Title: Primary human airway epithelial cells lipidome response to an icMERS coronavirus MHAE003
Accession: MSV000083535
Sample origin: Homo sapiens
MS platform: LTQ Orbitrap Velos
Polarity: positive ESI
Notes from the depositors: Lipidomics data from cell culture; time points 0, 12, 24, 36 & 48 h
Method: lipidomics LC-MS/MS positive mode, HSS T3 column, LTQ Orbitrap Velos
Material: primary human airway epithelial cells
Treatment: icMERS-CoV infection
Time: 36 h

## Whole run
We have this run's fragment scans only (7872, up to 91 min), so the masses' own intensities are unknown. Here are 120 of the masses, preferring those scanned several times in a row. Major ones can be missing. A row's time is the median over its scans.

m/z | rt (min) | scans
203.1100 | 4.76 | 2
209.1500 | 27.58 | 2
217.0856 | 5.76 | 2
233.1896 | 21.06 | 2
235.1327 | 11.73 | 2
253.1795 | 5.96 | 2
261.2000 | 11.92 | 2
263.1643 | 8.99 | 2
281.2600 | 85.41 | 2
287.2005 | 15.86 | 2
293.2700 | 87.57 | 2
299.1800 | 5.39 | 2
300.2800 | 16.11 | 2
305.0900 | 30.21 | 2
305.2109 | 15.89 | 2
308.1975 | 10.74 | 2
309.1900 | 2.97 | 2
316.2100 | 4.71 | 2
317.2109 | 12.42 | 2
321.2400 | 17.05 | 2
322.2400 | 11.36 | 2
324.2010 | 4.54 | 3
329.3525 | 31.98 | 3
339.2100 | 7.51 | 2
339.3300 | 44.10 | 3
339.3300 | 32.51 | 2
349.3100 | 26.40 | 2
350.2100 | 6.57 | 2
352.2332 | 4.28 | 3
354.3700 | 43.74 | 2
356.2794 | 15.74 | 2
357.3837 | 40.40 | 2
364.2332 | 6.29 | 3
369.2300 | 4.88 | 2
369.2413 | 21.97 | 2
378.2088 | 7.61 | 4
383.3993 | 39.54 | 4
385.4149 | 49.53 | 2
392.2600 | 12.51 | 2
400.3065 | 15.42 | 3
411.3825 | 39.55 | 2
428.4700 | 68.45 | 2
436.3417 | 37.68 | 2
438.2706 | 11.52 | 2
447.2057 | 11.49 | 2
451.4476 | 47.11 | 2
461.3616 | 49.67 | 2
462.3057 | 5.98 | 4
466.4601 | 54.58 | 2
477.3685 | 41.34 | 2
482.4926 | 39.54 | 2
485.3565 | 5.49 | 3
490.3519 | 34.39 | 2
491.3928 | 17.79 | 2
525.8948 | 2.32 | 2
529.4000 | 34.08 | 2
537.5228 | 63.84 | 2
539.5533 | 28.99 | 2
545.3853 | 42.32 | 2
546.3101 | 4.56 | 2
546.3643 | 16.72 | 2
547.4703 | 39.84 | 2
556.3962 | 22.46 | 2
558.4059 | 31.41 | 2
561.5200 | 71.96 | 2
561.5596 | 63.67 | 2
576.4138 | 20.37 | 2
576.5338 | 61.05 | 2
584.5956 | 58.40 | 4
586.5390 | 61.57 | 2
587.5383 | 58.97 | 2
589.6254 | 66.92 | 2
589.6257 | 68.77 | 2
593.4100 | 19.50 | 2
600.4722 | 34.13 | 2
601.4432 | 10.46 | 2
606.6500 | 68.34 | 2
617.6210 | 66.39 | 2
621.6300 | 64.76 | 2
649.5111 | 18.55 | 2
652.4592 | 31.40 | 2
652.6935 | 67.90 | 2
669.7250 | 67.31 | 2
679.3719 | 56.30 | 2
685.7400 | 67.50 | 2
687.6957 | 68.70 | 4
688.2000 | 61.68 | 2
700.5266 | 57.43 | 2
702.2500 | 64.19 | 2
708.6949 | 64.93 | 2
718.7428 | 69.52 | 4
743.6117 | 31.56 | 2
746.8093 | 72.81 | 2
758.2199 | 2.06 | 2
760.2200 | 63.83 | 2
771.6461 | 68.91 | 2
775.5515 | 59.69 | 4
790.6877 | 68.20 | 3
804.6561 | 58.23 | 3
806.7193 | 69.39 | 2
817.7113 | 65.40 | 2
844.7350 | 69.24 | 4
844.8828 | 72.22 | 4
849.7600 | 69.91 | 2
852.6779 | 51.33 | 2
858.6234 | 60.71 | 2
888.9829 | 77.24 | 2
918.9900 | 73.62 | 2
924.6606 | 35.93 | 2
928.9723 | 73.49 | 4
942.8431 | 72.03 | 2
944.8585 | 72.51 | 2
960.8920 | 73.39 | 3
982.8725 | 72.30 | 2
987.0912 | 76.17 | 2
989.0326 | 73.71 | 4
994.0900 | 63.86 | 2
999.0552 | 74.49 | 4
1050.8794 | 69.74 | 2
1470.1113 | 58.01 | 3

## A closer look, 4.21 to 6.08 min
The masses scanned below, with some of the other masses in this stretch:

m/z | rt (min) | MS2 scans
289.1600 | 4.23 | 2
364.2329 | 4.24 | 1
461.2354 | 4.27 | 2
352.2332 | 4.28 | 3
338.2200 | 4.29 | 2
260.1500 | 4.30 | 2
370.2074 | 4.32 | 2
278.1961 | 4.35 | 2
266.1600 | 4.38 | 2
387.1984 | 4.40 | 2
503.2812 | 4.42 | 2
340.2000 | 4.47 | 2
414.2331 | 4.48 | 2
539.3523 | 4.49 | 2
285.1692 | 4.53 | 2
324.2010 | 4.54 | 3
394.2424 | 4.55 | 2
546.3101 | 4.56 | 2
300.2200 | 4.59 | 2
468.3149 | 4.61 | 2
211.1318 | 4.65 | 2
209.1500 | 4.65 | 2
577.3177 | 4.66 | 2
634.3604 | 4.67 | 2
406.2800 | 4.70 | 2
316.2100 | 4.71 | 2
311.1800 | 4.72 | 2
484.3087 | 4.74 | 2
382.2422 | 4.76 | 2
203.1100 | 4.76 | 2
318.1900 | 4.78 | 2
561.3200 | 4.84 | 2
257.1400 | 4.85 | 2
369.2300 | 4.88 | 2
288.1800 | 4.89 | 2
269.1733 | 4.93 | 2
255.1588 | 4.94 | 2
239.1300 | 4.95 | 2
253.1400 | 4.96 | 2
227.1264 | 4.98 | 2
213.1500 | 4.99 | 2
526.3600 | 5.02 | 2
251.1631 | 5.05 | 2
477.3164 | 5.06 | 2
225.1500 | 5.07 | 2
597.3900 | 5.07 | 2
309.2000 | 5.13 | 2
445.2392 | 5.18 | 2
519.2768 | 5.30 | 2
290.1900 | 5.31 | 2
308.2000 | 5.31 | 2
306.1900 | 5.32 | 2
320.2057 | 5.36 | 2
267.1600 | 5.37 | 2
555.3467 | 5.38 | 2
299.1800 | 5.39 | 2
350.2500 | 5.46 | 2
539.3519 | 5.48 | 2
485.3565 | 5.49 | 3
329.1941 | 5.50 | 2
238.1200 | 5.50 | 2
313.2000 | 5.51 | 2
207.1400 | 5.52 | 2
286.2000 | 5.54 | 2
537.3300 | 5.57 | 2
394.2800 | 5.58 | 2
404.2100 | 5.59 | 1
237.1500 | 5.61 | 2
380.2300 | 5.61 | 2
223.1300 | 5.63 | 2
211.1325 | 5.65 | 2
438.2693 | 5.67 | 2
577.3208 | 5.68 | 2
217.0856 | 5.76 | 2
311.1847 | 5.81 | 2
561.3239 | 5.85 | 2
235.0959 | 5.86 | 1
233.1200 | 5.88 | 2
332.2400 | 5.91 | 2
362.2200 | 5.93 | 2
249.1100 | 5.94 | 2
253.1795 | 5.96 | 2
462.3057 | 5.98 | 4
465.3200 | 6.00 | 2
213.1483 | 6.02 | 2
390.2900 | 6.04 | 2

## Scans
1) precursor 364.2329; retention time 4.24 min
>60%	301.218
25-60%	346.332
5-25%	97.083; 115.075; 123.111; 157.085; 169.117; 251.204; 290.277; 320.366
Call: Best ion formula, uncertain: C17H34NO7+. A better scan would help confirm this. Much of the strong signal is not assigned to this ion.

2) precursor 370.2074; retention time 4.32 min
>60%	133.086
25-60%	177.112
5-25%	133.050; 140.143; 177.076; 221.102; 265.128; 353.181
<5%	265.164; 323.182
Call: Precursor loses NH3 to 353.181. By mass alone: 140.143 C9H18N+. Formula candidates: C15H32NO9+, score 0.30. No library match.

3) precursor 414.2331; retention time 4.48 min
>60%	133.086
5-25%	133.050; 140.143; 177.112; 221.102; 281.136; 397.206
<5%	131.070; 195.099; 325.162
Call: Precursor loses NH3 to 397.206. By mass alone: 140.143 C9H18N+. Formula: undetermined. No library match.

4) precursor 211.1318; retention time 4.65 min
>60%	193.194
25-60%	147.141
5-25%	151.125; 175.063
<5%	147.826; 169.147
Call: Ion formula C12H19O3+; adduct and structure open. A better scan would help confirm this. Much of the strong signal is not assigned to this ion.

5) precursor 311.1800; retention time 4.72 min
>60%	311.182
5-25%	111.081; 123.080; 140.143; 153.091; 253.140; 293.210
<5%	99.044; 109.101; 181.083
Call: By mass alone: 140.143 C9H18N+, 109.101 C8H13+. Formula candidates: C12H27N2O7+, score 0.21. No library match.

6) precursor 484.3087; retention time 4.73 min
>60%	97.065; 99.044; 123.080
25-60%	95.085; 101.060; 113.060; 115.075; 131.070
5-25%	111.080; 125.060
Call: C22H46NO10+; most likely C22H42O10 as [M+NH4]+. No structure assigned.

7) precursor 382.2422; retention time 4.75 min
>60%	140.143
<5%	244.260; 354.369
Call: Best ion formula, uncertain: C17H36NO8+. This ion alone may not settle the call.

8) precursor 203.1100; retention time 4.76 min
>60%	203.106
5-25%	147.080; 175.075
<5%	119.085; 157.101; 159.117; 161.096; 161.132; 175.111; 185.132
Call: Formula: undetermined. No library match.

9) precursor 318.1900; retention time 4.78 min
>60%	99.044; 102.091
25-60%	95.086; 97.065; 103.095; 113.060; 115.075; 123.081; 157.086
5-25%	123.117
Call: Best ion formula, uncertain: C15H28NO6+.

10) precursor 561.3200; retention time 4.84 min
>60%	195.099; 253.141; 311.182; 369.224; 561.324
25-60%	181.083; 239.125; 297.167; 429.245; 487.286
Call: Best ion formula, uncertain: C26H50NaO11+.

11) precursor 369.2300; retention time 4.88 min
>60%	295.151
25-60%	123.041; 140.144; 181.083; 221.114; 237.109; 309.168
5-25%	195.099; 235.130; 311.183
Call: By mass alone: 140.144 C9H18N+. Formula: undetermined. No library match.

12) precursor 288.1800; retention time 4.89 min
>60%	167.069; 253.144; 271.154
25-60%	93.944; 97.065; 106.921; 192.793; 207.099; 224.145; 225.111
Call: Precursor loses NH3 to 271.154, H2O + NH3 to 253.144. Best ion formula, uncertain: C14H26NO5+. A better scan would help confirm this.

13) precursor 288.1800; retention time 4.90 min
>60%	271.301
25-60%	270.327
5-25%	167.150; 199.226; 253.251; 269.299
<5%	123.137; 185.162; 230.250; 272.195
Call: Best ion formula, uncertain: C14H26NO5+. A better scan would help confirm this. Much of the strong signal is not assigned to this ion.

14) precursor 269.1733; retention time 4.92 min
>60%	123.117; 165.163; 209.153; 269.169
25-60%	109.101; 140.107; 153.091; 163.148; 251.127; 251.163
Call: Ion formula C15H25O4+; adduct and structure open.

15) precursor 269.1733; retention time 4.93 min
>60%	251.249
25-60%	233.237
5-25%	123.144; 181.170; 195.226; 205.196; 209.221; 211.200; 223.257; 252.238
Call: Ion formula C15H25O4+; adduct and structure open. A better scan would help confirm this. Much of the strong signal is not assigned to this ion.

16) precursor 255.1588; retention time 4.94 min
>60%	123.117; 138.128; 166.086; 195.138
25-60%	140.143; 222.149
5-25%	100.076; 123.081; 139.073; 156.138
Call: Precursor loses C2H4O2 to 195.138, C5H8O4 to 123.117. Best ion formula, uncertain: C14H23O4+.

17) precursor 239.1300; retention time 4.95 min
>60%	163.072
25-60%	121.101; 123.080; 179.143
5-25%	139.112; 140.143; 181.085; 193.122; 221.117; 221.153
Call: By mass alone: 121.101 C9H13+. Formula: undetermined. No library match.

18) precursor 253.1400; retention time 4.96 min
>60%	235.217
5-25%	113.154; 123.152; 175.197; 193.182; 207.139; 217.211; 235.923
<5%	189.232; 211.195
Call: Best ion formula, uncertain: C12H22NaO4+. A better scan would help confirm this. Much of the strong signal is not assigned to this ion.

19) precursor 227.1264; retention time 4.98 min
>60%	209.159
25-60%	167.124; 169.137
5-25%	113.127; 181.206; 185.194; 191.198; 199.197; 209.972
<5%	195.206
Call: Ion formula C12H19O4+; adduct and structure open. A better scan would help confirm this. Much of the strong signal is not assigned to this ion.

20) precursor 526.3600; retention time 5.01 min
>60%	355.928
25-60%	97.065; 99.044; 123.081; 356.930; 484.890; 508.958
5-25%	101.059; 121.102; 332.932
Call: By mass alone: 123.081 C8H11O+, 121.102 C9H13+. Formula: undetermined. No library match.

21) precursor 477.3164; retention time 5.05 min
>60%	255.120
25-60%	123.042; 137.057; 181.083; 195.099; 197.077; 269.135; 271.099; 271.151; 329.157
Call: Formula: undetermined. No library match.

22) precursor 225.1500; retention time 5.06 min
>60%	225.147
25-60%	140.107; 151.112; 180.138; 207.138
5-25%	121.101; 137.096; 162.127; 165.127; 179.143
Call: By mass alone: 162.127 C11H16N+, 121.101 C9H13+. Formula: undetermined. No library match.

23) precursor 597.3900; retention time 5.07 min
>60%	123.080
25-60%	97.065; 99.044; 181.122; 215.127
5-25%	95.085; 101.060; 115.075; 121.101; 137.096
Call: By mass alone: 121.101 C9H13+, 95.085 C7H11+. Formula candidates: C33H58O7P+, score 0.40; C40H53O4+, score 0.10. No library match.

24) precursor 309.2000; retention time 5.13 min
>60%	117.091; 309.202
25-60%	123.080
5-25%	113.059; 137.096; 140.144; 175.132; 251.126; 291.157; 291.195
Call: By mass alone: 140.144 C9H18N+. Formula candidates: C13H29N2O6+, score 0.08. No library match.

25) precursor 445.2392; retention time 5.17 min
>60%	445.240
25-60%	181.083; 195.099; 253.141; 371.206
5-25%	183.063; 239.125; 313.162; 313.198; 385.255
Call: Precursor loses C5H8O4 to 313.198. Best ion formula, uncertain: C20H38NaO9+.

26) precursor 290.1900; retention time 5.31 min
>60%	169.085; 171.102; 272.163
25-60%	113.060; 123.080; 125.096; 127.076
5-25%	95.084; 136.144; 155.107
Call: By mass alone: 127.076 C7H11O2+, 125.096 C8H13O+. Formula: undetermined. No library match.

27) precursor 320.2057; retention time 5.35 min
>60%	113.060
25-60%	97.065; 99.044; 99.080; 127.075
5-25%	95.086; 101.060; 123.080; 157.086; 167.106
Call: By mass alone: 95.086 C7H11+. Formula candidates: C15H30NO6+, score 0.59. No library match.

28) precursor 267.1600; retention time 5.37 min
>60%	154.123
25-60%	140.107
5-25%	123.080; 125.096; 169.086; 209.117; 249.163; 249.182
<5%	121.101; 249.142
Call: C15H23O4+; most likely C15H22O4 as [M+H]+. No structure assigned.

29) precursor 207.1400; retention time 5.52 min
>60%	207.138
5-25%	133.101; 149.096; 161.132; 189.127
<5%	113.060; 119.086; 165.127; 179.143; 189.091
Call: Ion formula C13H19O2+; adduct and structure open.

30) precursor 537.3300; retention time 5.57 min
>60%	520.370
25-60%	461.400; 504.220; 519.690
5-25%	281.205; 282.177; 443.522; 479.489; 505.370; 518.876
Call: Reads as siloxane background ion. A better scan would help confirm this.

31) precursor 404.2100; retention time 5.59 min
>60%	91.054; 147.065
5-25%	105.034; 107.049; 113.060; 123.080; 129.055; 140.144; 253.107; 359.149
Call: By mass alone: 140.144 C9H18N+, 107.049 C7H7O+, 91.054 C7H7+. Formula candidates: C19H34NO6S+, score 0.18. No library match.

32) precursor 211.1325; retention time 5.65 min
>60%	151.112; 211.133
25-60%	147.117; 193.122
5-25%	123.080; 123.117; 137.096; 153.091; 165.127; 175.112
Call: Ion formula C12H19O3+; adduct and structure open.

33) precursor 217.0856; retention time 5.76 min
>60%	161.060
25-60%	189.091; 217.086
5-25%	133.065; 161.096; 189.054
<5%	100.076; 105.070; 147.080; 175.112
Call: Ion formula C13H13O3+; adduct and structure open.

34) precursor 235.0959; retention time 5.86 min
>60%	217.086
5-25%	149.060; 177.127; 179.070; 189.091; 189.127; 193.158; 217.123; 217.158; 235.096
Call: C13H15O4+; most likely C13H14O4 as [M+H]+. No structure assigned.

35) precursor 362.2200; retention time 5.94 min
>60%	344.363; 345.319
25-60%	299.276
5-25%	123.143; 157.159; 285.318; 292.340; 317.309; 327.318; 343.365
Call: By mass alone: 157.159 C10H21O+. Formula: undetermined. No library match.

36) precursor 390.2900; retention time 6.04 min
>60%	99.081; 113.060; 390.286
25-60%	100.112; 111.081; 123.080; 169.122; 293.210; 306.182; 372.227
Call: By mass alone: 100.112 C6H14N+. Formula: undetermined. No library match.

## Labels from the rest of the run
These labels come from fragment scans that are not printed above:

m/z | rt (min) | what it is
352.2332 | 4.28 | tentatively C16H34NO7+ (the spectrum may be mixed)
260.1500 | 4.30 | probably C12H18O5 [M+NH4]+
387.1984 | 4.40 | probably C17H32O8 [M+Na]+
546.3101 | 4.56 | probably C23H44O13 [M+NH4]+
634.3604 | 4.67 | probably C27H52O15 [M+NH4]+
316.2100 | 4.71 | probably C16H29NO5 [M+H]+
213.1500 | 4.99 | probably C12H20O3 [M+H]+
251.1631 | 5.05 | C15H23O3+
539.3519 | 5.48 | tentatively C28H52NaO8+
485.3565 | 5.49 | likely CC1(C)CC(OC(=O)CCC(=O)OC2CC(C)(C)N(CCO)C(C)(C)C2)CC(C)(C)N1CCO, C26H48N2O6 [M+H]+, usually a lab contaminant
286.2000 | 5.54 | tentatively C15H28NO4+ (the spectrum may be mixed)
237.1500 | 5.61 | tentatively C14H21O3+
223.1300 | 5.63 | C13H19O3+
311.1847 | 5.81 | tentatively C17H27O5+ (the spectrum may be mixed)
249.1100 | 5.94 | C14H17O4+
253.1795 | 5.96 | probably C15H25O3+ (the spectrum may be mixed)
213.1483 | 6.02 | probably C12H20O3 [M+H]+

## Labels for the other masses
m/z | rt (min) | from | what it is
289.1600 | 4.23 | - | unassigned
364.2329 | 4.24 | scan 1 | tentatively C17H34NO7+ (the spectrum may be mixed)
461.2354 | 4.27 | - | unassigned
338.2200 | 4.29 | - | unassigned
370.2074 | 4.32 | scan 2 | unassigned
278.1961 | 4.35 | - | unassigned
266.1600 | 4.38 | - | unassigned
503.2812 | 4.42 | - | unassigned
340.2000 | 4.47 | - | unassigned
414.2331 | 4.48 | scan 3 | unassigned
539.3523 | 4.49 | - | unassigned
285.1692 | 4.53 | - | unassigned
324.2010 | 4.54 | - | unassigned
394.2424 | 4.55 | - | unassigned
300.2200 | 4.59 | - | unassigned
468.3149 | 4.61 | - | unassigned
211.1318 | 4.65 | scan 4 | probably C12H19O3+ (the spectrum may be mixed)
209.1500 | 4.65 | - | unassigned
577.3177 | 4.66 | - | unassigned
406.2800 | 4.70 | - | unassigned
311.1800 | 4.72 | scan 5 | unassigned
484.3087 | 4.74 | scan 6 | probably C22H42O10 [M+NH4]+
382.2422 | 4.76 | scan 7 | tentatively C17H36NO8+
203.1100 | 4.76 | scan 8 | unassigned
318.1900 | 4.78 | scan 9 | tentatively C15H28NO6+
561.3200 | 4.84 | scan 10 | tentatively C26H50NaO11+
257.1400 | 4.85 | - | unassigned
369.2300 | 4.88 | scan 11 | unassigned
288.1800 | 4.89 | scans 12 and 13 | tentatively C14H26NO5+
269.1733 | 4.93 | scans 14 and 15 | C15H25O4+
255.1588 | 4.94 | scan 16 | tentatively C14H23O4+
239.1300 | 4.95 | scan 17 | unassigned
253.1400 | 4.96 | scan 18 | tentatively C12H22NaO4+ (the spectrum may be mixed)
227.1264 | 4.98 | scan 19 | probably C12H19O4+ (the spectrum may be mixed)
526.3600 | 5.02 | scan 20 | unassigned
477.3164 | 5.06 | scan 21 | unassigned
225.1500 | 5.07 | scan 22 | unassigned
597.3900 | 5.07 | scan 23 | unassigned
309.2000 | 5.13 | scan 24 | unassigned
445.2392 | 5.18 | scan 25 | tentatively C20H38NaO9+
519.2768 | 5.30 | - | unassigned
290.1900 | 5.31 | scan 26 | unassigned
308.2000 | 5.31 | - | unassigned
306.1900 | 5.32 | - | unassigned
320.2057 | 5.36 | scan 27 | unassigned
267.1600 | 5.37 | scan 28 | probably C15H22O4 [M+H]+
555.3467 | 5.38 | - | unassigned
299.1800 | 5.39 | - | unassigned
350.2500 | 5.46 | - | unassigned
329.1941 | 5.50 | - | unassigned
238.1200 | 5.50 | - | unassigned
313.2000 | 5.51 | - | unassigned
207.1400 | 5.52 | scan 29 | C13H19O2+
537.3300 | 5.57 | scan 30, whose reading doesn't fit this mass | unassigned
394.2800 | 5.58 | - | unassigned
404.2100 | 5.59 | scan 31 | unassigned
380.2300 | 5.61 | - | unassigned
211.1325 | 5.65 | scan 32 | C12H19O3+
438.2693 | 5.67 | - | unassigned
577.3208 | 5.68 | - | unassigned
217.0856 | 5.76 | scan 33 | C13H13O3+
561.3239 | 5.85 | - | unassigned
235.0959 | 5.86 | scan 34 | probably C13H14O4 [M+H]+
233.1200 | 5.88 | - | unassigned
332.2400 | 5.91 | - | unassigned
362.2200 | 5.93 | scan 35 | unassigned
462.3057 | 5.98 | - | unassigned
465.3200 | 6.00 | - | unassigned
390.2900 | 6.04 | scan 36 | unassigned